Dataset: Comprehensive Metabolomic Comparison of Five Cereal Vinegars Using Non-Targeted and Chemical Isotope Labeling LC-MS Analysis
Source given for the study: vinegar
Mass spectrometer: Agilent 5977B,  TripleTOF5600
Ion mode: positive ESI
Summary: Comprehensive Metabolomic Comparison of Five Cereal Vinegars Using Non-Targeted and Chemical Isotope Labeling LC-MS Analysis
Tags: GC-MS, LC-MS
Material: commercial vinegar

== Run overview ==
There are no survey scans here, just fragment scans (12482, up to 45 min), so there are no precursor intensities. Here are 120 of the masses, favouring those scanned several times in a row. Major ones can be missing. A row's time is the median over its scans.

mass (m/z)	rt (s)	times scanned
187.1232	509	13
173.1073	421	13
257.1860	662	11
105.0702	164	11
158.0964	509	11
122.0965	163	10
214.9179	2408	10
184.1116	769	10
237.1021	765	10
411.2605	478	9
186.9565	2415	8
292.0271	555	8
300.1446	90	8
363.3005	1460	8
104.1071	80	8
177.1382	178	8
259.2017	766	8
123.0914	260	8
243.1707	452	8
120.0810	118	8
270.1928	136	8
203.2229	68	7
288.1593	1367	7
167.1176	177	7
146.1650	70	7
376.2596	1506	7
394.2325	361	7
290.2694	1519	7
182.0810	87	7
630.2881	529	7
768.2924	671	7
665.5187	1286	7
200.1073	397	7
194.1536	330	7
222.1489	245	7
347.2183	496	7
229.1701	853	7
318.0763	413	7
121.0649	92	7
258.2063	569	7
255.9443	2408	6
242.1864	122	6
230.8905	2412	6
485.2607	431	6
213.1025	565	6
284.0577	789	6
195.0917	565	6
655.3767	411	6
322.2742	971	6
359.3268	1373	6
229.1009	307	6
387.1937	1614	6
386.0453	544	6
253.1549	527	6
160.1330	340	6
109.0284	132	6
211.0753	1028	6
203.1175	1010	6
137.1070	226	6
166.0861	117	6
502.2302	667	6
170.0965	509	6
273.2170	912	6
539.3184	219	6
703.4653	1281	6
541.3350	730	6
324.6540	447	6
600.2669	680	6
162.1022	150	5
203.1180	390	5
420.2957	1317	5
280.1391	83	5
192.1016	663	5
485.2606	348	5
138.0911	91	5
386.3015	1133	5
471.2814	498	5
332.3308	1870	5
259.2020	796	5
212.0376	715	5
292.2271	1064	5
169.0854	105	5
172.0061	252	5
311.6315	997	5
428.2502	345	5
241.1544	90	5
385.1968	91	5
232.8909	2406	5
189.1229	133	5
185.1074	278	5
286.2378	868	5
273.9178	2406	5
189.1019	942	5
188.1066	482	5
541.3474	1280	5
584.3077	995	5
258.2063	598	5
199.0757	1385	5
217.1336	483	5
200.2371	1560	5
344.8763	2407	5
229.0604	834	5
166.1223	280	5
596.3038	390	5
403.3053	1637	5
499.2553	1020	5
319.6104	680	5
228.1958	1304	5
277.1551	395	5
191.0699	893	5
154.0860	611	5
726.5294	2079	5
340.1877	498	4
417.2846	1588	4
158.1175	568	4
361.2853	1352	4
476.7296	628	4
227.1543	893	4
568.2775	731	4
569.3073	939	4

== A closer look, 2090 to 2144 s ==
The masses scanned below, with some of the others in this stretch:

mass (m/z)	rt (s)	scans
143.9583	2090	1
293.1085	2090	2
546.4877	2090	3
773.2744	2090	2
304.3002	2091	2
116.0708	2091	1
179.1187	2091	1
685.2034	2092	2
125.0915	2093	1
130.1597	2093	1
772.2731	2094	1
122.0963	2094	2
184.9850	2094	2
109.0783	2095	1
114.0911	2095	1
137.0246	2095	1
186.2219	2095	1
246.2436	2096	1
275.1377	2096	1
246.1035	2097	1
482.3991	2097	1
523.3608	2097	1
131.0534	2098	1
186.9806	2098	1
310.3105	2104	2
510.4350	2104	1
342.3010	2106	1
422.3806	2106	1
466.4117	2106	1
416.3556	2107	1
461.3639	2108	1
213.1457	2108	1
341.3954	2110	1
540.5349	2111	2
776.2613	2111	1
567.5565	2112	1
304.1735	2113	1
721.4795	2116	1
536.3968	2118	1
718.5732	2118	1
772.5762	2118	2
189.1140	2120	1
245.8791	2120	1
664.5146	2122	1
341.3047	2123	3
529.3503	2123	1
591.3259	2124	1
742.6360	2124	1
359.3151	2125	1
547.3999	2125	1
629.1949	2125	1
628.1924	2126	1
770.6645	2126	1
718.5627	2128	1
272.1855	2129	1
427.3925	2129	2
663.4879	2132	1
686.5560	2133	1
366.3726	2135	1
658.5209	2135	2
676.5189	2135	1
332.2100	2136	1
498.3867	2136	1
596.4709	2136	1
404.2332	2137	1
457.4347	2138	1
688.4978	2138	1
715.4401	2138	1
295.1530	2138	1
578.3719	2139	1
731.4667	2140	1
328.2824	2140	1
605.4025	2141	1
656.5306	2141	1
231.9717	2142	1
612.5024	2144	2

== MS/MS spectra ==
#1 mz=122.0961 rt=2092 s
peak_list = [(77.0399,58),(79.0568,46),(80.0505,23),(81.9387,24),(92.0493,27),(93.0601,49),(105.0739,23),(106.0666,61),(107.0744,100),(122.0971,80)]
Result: Likely formula C8H11N ([M+H]+, ion C8H12N+).

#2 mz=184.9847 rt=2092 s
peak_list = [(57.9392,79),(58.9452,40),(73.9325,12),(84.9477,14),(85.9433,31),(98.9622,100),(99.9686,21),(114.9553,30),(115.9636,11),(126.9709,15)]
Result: Likely inorganic or metal-containing ion.

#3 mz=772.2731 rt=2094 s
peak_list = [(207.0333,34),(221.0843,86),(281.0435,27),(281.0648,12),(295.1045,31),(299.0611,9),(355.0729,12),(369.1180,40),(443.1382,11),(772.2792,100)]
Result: Likely siloxane background ion.

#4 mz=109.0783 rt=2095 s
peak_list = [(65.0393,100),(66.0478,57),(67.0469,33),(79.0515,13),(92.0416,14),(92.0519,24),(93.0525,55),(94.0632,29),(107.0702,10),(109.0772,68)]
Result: Mass differences fit NH3 to 92.0519. Small ions: 65.0393 C5H5+.

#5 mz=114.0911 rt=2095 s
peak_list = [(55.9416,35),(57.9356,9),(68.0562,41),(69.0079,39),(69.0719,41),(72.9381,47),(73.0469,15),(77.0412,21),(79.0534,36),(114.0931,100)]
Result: Best ion formula, uncertain: C6H12NO+. Much of the strong signal is not assigned to this ion.

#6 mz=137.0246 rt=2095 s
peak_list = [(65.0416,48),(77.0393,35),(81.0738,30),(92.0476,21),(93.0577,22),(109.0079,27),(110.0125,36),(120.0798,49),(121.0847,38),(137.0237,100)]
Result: Best ion formula, uncertain: C7H6NS+. The selected precursor is its M+1 isotope peak.

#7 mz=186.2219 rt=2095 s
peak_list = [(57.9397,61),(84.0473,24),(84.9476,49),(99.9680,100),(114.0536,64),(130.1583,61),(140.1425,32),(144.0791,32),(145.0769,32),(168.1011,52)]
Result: Best ion formula, uncertain: C12H28N+. Much of the strong signal is not assigned to this ion.

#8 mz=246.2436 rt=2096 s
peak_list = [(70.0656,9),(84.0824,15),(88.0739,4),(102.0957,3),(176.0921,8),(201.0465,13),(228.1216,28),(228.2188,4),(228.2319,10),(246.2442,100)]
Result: Ion formula C14H32NO2+; adduct and structure open.

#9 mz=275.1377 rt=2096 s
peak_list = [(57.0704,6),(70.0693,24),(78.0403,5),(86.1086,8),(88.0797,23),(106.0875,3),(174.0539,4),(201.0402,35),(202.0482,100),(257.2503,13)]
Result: Best ion formula, uncertain: C15H19N2O3+. This spectrum alone may not be enough to confirm it.

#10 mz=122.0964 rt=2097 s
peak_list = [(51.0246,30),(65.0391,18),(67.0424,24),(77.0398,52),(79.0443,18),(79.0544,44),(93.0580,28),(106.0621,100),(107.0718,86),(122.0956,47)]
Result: Ion formula C8H12N+; adduct and structure open. A better scan would help confirm this.

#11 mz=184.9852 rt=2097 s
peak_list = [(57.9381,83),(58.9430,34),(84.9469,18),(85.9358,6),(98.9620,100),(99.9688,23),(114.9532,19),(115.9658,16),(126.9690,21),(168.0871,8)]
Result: Likely inorganic or metal-containing ion.

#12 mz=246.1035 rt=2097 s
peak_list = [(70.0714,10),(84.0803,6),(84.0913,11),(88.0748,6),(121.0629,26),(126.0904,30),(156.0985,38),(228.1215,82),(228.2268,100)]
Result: Mass differences fit C6H8O6 to 70.0714. Small ions: 88.0748 C4H10NO+.

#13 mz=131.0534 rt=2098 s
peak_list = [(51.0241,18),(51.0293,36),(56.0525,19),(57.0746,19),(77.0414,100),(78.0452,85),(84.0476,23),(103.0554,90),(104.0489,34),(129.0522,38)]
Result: Best ion formula, uncertain: C5H8NO3+. The selected precursor is its M+1 isotope peak.

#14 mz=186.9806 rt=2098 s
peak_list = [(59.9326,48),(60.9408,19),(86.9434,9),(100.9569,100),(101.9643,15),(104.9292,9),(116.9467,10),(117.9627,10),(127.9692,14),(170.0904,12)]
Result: Likely inorganic or metal-containing ion.

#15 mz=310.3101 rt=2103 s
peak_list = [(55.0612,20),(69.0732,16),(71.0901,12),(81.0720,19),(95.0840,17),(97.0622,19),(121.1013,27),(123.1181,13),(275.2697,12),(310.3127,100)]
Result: Best ion formula, uncertain: C20H40NO+.

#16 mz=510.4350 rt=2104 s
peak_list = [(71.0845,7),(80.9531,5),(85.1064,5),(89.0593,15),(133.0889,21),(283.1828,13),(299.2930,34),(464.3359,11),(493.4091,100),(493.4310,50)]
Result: Best ion formula, uncertain: C27H60NO7+. This spectrum alone may not be enough to confirm it.
Assigned peaks:
  493.4091 C27H57O7+ (NH3 lost)

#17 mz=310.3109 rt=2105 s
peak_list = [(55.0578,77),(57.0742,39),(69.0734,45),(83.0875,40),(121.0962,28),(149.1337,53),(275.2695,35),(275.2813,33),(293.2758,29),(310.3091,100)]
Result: Best ion formula, uncertain: C20H40NO+. A better scan would help confirm this. Much of the strong signal is not assigned to this ion.

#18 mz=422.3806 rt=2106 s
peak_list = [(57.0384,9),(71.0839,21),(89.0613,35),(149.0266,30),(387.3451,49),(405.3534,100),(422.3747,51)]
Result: Mass differences fit NH3 to 405.3534, H2O + NH3 to 387.3451.

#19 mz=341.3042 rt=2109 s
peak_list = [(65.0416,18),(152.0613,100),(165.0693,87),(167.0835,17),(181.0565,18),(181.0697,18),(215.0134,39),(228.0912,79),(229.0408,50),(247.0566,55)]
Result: Best ion formula, uncertain: C21H41O3+. A better scan would help confirm this.

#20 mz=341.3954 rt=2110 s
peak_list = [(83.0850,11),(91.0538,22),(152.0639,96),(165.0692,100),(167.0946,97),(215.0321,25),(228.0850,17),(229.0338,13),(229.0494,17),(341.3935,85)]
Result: Small ions: 83.0850 C6H11+.

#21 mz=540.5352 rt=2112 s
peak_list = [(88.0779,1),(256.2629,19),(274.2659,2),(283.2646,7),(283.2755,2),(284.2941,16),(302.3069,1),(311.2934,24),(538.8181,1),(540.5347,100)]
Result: Ion formula C34H70NO3+; adduct and structure open.
Assigned peaks:
  256.2629 C16H34NO+
  283.2646 C18H35O2+
  284.2941 C18H38NO+
  302.3069 C18H40NO2+
  311.2934 C20H39O2+
  540.5347 C34H70NO3+ precursor

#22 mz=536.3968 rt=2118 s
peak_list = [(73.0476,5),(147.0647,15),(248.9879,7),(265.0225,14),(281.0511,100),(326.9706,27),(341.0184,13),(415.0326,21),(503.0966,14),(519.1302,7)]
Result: Likely siloxane background ion.

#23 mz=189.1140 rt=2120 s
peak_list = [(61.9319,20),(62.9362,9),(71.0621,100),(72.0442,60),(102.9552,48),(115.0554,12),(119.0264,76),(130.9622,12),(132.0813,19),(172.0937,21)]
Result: Small ions: 132.0813 C9H10N+.

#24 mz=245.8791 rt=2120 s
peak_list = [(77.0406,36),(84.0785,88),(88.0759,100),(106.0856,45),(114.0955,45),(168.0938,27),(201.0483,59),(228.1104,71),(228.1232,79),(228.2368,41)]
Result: No annotation.

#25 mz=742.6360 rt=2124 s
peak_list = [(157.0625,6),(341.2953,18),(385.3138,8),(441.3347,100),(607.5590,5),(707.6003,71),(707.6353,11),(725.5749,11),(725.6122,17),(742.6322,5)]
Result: Mass differences fit NH3 to 725.6122, H2O + NH3 to 707.6003.

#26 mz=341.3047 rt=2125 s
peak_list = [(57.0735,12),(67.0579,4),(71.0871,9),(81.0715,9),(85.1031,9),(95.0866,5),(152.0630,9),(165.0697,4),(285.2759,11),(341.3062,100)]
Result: Ion formula C21H41O3+; adduct and structure open.

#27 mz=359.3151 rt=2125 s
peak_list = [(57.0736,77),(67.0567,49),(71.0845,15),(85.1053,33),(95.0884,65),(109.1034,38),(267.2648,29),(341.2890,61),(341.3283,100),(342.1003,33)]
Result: Ion formula C21H43O4+; adduct and structure open. Much of the strong signal is not assigned to this ion.

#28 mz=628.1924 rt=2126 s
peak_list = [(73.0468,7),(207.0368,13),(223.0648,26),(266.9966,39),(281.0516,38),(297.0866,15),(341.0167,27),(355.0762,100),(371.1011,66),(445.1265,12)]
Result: Likely siloxane background ion.

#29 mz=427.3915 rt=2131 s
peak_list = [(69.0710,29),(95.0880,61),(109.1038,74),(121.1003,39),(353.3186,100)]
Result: Best ion formula, uncertain: C30H51O+. A better scan would help confirm this.

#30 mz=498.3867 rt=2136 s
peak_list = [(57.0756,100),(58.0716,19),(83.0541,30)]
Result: Best ion formula, uncertain: C29H53O6+. The selected precursor is its M+1 isotope peak.

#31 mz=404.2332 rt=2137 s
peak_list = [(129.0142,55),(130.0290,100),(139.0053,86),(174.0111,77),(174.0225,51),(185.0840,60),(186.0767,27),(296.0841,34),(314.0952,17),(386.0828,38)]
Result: Best ion formula, uncertain: C25H30N3O2+.
Assigned peaks:
  185.0840 C12H11NO+•

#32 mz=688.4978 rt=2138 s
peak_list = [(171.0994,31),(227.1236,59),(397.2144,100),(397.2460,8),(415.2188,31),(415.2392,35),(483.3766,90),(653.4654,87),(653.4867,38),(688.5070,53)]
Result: Ion formula C37H70NO10+; adduct and structure open. A better scan would help confirm this.

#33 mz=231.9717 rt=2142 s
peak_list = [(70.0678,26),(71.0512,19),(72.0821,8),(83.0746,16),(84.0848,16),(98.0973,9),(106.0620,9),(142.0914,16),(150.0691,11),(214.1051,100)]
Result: No confident match or formula.

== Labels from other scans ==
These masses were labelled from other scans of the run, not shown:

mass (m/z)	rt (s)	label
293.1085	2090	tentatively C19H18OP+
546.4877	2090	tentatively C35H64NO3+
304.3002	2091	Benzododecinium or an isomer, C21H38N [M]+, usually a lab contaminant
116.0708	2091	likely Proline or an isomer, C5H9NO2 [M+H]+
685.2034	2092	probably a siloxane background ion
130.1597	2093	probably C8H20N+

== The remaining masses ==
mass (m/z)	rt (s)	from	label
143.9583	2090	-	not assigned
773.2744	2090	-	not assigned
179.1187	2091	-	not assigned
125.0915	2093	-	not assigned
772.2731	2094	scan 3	probably a siloxane background ion
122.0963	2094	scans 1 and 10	probably C8H11N [M+H]+
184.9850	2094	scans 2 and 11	probably an inorganic or metal-containing ion
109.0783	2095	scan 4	not assigned
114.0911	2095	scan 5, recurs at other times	tentatively C6H12NO+ (the spectrum may be mixed) (perhaps background, or a peak's tail)
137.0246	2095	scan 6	perhaps an isotope peak of C7H6NS+
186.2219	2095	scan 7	tentatively C12H28N+ (the spectrum may be mixed)
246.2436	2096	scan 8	probably C14H32NO2+
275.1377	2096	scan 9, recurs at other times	tentatively C15H19N2O3+ (perhaps background, or a peak's tail)
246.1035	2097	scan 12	not assigned
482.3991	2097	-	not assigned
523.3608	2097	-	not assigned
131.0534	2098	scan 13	perhaps an isotope peak of C5H8NO3+
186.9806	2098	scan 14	probably an inorganic or metal-containing ion
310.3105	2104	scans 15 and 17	tentatively C20H40NO+
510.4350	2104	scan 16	tentatively C27H60NO7+
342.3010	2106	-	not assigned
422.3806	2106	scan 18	not assigned
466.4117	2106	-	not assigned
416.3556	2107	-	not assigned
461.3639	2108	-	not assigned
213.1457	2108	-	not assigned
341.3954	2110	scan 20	not assigned
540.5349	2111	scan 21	C34H70NO3+
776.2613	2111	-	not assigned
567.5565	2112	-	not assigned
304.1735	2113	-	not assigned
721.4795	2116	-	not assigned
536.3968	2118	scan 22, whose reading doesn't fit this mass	not assigned
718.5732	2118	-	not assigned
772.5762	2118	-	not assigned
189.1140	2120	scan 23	not assigned
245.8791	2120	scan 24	not assigned
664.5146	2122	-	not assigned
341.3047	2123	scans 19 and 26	tentatively C21H41O3+
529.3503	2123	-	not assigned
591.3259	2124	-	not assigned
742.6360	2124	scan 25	not assigned
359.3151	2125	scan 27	probably C21H43O4+ (the spectrum may be mixed)
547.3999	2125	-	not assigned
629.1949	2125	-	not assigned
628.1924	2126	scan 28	probably a siloxane background ion
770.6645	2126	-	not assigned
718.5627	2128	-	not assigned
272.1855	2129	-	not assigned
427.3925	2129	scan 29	tentatively C30H51O+
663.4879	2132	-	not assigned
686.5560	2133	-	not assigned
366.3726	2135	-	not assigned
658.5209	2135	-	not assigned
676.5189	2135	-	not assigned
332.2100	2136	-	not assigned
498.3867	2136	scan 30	perhaps an isotope peak of C29H53O6+
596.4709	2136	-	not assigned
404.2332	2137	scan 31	tentatively C25H30N3O2+
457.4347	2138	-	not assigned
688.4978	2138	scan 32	probably C37H70NO10+
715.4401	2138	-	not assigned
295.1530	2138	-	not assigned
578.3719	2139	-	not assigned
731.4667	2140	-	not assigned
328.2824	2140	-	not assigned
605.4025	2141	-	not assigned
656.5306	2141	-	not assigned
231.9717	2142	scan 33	not assigned
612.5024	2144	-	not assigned